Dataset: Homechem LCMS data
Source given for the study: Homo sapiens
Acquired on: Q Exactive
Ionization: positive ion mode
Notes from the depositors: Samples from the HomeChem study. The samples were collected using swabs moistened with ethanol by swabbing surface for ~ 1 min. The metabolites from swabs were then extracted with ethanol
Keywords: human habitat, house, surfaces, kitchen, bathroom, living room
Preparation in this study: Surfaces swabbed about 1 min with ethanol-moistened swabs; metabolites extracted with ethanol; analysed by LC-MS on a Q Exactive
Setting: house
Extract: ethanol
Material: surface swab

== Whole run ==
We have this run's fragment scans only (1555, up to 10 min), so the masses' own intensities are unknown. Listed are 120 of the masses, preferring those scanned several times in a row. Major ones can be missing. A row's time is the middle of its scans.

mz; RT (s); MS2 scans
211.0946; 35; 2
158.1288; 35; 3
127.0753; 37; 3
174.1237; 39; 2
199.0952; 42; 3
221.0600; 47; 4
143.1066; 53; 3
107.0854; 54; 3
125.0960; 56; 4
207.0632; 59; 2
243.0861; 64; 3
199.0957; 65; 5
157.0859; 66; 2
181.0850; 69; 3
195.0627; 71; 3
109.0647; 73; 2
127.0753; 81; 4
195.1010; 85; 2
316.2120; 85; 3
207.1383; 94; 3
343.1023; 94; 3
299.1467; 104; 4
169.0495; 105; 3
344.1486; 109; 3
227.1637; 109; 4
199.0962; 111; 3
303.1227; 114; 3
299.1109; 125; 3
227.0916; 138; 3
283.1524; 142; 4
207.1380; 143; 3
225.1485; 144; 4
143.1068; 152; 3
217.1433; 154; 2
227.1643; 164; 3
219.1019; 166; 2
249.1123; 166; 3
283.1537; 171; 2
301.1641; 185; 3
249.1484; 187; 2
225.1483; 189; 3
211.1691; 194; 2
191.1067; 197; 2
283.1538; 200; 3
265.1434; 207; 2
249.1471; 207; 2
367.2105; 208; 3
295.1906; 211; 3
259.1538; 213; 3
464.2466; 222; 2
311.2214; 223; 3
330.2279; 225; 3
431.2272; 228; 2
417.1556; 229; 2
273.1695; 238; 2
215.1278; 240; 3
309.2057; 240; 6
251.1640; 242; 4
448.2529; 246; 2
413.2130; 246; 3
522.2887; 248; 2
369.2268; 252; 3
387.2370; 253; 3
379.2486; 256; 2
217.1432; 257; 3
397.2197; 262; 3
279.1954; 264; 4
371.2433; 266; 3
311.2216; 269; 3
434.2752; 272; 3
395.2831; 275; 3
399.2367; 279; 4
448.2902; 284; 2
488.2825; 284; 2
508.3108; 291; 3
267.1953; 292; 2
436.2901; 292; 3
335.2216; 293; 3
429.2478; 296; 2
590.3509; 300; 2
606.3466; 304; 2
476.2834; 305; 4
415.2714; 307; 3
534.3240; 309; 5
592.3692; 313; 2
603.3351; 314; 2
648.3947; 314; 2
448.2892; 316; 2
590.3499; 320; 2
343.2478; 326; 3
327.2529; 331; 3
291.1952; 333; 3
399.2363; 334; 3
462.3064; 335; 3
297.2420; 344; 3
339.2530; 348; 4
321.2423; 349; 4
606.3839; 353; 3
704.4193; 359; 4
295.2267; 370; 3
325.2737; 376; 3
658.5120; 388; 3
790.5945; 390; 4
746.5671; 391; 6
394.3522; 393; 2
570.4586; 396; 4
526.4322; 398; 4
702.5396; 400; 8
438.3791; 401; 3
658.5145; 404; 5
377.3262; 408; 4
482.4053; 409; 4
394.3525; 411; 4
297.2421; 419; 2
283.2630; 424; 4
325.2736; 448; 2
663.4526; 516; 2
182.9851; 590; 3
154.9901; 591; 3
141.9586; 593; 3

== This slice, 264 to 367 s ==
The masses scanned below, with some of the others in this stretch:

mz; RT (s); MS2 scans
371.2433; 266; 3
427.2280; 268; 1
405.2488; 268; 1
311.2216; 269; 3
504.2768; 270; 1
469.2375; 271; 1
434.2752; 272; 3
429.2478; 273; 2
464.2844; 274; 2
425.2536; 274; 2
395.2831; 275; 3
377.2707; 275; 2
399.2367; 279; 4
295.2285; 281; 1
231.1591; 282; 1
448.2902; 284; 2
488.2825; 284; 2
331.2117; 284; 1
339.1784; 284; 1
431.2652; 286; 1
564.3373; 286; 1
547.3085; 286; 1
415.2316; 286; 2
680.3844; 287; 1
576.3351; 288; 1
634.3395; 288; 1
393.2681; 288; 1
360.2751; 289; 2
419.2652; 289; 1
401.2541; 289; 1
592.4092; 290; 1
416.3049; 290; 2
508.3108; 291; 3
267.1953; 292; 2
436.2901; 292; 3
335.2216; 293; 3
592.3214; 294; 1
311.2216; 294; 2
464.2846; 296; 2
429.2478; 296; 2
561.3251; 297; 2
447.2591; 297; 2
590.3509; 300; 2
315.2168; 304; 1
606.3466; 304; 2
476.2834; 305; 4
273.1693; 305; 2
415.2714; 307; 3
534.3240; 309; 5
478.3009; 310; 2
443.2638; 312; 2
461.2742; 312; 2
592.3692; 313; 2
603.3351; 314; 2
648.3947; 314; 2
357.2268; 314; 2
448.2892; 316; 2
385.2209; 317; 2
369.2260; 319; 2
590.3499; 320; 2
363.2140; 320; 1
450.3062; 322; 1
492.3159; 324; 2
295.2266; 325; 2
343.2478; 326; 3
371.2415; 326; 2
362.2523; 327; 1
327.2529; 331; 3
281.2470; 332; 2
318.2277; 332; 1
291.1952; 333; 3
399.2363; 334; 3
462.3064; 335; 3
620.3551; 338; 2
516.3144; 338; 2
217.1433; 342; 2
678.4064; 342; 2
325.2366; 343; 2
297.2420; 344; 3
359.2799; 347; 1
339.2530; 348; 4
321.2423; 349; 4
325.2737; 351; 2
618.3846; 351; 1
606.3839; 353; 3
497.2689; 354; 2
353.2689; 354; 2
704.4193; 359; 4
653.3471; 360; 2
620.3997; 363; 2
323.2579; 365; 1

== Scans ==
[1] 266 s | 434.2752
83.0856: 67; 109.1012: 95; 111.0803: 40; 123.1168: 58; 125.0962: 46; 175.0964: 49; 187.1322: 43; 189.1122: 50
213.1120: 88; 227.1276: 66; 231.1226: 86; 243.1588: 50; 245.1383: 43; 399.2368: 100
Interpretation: Fragments with one fitting formula: 123.1168 C9H15+, 111.0803 C7H11O+, 109.1012 C8H13+, 83.0856 C6H11+. Formula candidates: C21H40NO8+, score 0.83.

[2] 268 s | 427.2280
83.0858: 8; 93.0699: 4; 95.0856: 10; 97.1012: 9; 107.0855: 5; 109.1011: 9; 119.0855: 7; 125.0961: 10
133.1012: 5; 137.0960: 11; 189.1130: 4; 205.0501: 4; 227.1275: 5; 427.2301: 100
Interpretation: Fragments with one fitting formula: 137.0960 C9H13O+, 109.1011 C8H13+, 97.1012 C7H13+, 95.0856 C7H11+, 83.0858 C6H11+. Formula candidates: C17H35N2O10+, score 0.34.

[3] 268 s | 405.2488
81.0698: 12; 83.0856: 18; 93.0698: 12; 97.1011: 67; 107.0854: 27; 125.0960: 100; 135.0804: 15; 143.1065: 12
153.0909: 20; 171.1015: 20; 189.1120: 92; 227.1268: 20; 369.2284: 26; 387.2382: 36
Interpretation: Mass differences fit H2O to 387.2382, 2 H2O to 369.2284. Best ion formula, uncertain: C20H37O8+.

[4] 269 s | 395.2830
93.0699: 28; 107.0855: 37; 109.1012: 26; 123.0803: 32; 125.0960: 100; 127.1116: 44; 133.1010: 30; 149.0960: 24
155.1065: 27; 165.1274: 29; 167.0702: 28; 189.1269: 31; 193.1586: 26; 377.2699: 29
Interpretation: Fragments with one fitting formula: 165.1274 C11H17O+, 155.1065 C9H15O2+, 127.1116 C8H15O+, 107.0855 C8H11+, 93.0699 C7H9+.

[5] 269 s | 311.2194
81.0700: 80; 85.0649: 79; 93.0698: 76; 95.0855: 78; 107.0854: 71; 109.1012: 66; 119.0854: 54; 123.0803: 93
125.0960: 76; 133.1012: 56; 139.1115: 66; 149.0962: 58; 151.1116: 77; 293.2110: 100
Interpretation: Best ion formula, uncertain: C16H32NaO4+. This spectrum alone may not be enough to confirm it. Confidence 0.51.

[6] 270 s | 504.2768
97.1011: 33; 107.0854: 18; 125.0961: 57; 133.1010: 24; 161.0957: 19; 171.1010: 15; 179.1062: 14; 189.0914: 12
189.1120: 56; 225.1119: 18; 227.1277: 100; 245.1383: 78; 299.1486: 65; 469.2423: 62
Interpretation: Fragments with one fitting formula: 107.0854 C8H11+, 97.1011 C7H13+.

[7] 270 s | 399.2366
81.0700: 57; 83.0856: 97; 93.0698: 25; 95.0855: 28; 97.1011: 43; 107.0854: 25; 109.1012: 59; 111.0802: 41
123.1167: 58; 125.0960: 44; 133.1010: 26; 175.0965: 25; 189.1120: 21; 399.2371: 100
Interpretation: Best ion formula, uncertain: C21H35O7+. This ion alone may not settle the call. Confidence 0.85.

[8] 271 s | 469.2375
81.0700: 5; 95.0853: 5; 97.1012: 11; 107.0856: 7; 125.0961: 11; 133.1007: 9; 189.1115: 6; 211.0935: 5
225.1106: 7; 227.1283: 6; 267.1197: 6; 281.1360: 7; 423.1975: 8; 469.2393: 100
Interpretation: Fragments with one fitting formula: 107.0856 C8H11+, 97.1012 C7H13+, 95.0853 C7H11+, 81.0700 C6H9+.

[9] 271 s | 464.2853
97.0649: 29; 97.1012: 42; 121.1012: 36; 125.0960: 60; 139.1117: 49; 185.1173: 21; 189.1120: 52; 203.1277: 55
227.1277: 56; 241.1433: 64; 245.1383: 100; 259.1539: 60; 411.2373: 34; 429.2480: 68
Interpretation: Mass differences fit H2O + NH3 to 429.2480. Best ion formula, uncertain: C22H42NO9+.

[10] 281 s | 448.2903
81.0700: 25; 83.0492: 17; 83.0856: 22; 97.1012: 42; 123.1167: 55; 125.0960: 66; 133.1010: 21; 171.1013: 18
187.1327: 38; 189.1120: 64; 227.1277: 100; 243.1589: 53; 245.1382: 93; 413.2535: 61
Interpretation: Mass differences fit H2O + NH3 to 413.2535. Best ion formula, uncertain: C22H42NO8+.

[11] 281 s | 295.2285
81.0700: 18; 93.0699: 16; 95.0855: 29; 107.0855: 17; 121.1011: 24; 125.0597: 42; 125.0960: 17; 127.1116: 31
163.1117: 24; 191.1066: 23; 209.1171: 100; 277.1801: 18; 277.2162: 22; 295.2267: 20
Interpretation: Fragments with one fitting formula: 163.1117 C11H15O+, 127.1116 C8H15O+, 125.0597 C7H9O2+, 95.0855 C7H11+, 81.0700 C6H9+.

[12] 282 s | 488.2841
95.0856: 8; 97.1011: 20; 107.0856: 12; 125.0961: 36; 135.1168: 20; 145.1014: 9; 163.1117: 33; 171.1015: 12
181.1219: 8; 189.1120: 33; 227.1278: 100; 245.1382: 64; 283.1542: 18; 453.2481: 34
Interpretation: Mass differences fit H2O + NH3 to 453.2481. Fragments with one fitting formula: 171.1015 C9H15O3+, 163.1117 C11H15O+, 135.1168 C10H15+, 107.0856 C8H11+, 97.1011 C7H13+. Formula candidates: C24H42NO9+, score 0.37.

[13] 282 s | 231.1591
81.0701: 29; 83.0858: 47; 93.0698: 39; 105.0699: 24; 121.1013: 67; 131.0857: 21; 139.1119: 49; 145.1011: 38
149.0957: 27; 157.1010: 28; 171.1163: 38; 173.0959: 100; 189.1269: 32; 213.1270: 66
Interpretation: Likely formula C12H22O4 ([M+H]+, ion C12H23O4+). Confidence 0.93.

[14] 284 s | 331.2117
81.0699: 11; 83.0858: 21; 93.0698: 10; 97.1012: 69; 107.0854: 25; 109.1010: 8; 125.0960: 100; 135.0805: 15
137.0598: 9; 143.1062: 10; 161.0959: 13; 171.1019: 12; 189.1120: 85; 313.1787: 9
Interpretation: Likely formula C17H30O6 ([M+H]+, ion C17H31O6+). Confidence 0.86.

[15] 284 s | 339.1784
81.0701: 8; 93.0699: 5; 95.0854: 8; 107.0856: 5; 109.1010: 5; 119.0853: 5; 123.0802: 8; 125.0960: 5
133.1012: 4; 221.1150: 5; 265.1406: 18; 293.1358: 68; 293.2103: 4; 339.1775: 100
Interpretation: Mass differences fit C2H6O to 293.1358. Fragments with one fitting formula: 109.1010 C8H13+, 107.0856 C8H11+, 95.0854 C7H11+, 93.0699 C7H9+, 81.0701 C6H9+. Formula candidates: C16H28NaO6+, score 0.15.

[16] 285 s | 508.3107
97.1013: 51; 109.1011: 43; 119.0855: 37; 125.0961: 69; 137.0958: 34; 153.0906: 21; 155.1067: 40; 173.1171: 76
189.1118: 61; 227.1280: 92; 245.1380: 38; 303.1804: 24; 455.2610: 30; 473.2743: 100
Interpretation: Mass differences fit H2O + NH3 to 473.2743. Likely formula C24H42O10 ([M+NH4]+, ion C24H46NO10+). Confidence 0.79.

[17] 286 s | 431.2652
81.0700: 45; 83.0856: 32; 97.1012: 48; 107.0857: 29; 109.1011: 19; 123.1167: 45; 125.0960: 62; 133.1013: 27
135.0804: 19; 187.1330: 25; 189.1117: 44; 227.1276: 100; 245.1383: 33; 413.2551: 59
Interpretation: Mass differences fit H2O to 413.2551. Best ion formula, uncertain: C22H39O8+. Confidence 0.59.

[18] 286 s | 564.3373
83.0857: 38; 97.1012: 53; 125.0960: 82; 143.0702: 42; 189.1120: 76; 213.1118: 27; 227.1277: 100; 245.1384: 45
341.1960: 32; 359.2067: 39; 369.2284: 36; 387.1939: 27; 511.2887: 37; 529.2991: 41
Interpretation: Mass differences fit H2O + NH3 to 529.2991. Best ion formula, uncertain: C27H50NO11+.

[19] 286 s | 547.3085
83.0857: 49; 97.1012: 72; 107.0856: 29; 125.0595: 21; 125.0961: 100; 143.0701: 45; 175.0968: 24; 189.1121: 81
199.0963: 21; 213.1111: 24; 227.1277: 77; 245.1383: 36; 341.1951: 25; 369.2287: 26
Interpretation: Best ion formula, uncertain: C27H47O11+.

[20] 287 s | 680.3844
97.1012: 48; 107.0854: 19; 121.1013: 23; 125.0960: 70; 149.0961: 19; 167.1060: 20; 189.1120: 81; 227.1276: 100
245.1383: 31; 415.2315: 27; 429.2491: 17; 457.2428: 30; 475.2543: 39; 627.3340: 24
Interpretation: Best ion formula, uncertain: C32H58NO14+.

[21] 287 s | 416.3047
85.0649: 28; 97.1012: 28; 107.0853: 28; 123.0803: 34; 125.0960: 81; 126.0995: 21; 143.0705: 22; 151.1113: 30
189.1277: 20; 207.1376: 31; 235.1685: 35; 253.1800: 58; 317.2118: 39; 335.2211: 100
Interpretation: Fragments with one fitting formula: 151.1113 C10H15O+, 143.0705 C7H11O3+, 107.0853 C8H11+, 97.1012 C7H13+, 85.0649 C5H9O+.

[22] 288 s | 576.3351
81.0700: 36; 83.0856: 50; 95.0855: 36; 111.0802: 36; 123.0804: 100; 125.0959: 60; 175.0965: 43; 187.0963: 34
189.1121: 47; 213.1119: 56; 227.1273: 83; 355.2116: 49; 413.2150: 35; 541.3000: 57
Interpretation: Fragments with one fitting formula: 111.0802 C7H11O+, 95.0855 C7H11+, 83.0856 C6H11+, 81.0700 C6H9+. Formula candidates: C32H50NO6S+, score 0.21.

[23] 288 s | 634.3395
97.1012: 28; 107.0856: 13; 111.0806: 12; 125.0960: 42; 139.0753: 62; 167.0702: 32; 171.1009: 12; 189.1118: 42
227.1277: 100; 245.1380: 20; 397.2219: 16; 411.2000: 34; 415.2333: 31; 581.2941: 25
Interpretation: Best ion formula, uncertain: C30H52NO13+. Confidence 0.69.

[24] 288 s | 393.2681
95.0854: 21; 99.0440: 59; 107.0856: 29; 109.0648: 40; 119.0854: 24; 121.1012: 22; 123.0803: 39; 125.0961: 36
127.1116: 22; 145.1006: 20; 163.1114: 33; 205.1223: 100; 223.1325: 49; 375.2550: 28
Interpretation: Fragments with one fitting formula: 163.1114 C11H15O+, 119.0854 C9H11+, 109.0648 C7H9O+, 107.0856 C8H11+, 99.0440 C5H7O2+. Formula candidates: C20H41O5S+, score 0.55. The first would be C20H40O5S as [M+H]+.

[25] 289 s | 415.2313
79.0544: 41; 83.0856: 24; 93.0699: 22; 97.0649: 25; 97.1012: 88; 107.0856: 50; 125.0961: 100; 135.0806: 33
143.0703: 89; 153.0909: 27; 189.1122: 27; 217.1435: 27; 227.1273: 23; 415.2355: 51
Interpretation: Fragments with one fitting formula: 143.0703 C7H11O3+, 107.0856 C8H11+, 97.1012 C7H13+, 97.0649 C6H9O+, 79.0544 C6H7+. Formula candidates: C21H35O8+, score 0.67. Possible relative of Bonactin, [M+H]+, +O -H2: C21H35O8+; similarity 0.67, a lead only.

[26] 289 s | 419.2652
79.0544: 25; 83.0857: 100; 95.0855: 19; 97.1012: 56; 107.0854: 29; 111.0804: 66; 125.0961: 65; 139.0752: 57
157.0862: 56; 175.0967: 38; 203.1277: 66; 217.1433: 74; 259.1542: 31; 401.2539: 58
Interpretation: Mass differences fit H2O to 401.2539. Best ion formula, uncertain: C21H39O8+. Confidence 0.58.

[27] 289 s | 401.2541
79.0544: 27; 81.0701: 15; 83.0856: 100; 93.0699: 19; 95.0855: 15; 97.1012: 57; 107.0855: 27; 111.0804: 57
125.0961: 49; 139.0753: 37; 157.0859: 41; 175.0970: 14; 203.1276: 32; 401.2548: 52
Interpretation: Best ion formula, uncertain: C21H37O7+. This ion alone may not settle the call. Confidence 0.60.

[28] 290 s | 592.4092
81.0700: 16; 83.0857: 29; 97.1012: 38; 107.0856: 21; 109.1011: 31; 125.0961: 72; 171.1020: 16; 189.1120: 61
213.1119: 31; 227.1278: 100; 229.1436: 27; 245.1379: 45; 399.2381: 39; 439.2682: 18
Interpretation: Fragments with one fitting formula: 109.1011 C8H13+, 107.0856 C8H11+, 97.1012 C7H13+, 83.0857 C6H11+, 81.0700 C6H9+.

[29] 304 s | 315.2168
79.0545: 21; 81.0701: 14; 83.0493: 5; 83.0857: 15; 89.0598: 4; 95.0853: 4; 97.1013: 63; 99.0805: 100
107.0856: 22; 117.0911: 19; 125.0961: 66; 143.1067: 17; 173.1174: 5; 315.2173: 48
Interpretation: Best ion formula, uncertain: C17H31O5+. Confidence 0.62.

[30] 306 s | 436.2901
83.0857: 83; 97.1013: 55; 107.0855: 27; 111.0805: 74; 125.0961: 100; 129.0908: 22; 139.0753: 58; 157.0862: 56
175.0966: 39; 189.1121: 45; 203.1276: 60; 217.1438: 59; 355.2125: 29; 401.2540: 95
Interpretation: The ion is C21H42NO8+. Confidence 0.97.

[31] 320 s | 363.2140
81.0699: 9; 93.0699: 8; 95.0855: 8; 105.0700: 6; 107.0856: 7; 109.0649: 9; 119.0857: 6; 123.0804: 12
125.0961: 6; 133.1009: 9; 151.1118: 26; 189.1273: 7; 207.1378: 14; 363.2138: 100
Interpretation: The ion is C19H32NaO5+. This ion alone may not settle the call. Confidence 0.96.

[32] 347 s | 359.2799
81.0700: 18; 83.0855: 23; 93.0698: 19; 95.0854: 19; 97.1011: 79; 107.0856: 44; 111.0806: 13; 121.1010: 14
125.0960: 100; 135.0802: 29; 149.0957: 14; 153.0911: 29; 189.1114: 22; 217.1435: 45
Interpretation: The ion is C20H39O5+. This ion alone may not settle the call. Confidence 0.96.

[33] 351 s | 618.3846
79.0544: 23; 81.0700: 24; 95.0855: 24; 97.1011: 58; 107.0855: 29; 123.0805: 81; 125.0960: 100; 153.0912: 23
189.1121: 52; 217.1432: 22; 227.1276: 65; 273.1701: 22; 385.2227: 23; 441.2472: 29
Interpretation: Likely formula C31H52O11 ([M+NH4]+, ion C31H56NO11+). Confidence 0.94.

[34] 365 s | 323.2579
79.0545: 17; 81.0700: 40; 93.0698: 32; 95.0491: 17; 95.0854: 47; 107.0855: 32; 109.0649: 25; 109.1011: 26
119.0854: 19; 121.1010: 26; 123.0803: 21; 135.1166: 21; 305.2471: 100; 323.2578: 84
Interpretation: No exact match. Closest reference: FA 18:3;O2 ([M+H-H2O]+ 293.2111), shifted by +30.0470 (+C2H6). That gives C20H35O3+. The scaffold is a hypothesis.

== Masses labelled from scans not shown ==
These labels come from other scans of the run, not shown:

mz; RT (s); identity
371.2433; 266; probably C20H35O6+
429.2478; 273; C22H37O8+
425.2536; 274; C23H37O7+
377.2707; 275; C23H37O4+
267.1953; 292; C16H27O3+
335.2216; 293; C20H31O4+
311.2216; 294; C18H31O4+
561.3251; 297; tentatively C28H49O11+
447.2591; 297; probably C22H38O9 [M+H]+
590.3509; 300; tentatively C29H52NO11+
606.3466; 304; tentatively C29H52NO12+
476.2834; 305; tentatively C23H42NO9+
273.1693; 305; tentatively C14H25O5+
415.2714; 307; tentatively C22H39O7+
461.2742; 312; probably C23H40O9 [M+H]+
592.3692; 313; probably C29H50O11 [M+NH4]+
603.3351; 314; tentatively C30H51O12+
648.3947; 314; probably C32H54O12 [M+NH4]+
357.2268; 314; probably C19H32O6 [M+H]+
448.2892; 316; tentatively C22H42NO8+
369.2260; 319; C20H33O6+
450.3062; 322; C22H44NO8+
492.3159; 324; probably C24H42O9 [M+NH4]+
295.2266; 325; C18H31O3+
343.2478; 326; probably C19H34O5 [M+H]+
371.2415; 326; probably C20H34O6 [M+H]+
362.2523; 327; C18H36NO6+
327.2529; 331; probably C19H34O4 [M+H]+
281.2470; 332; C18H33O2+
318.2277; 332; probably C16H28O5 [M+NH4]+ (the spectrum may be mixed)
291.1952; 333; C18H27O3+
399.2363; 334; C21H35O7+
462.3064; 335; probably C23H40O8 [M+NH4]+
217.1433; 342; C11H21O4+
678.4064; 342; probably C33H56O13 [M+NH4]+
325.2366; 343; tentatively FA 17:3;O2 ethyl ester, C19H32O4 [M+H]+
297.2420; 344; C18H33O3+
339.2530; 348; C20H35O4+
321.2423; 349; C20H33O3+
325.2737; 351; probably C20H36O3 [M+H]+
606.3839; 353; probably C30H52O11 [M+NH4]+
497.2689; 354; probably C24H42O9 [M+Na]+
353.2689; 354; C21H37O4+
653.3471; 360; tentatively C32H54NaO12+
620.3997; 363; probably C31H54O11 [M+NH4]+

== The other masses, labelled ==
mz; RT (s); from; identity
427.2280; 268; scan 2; not assigned
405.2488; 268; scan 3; tentatively C20H37O8+
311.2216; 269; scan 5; tentatively C16H32NaO4+
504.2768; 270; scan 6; not assigned
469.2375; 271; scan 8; not assigned
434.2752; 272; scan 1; not assigned
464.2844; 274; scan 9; tentatively C22H42NO9+
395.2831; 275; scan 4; not assigned
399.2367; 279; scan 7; tentatively C21H35O7+
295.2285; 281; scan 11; not assigned
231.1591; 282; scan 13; probably C12H22O4 [M+H]+
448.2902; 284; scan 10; tentatively C22H42NO8+
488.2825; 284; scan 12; not assigned
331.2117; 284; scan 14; probably C17H30O6 [M+H]+
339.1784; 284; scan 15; not assigned
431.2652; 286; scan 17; tentatively C22H39O8+
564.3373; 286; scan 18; tentatively C27H50NO11+
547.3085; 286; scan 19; tentatively C27H47O11+
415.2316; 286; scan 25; not assigned
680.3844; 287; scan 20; tentatively C32H58NO14+
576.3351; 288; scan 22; not assigned
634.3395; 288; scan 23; tentatively C30H52NO13+
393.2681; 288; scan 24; not assigned
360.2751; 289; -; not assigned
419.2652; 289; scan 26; tentatively C21H39O8+
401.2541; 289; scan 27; tentatively C21H37O7+
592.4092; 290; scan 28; not assigned
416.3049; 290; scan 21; not assigned
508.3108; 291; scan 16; probably C24H42O10 [M+NH4]+
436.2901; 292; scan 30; C21H42NO8+
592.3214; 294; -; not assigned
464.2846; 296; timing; probably [M+NH4]+ of the molecule that gives 447.2591 (C22H38O9)
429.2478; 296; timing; probably [M+H-H2O]+ of the molecule that gives 447.2591 (C22H38O9)
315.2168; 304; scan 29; tentatively C17H31O5+
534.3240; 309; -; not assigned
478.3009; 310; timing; probably [M+NH4]+ of the molecule that gives 461.2742 (C23H40O9)
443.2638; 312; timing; probably [M+H-H2O]+ of the molecule that gives 461.2742 (C23H40O9)
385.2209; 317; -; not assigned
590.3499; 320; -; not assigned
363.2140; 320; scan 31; probably C19H32NaO5+
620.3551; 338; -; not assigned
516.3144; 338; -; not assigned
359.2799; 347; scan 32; probably C20H39O5+
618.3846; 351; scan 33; probably C31H52O11 [M+NH4]+
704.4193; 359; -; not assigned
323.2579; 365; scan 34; C20H35O3+

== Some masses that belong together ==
- At 297 s, 3 masses probably come from one molecule, C22H38O9: 447.2591 [M+H]+, 464.2846 [M+NH4]+ and 429.2478 [M+H-H2O]+.
- At 312 s, 3 masses probably come from one molecule, C23H40O9: 461.2742 [M+H]+, 478.3009 [M+NH4]+ and 443.2638 [M+H-H2O]+.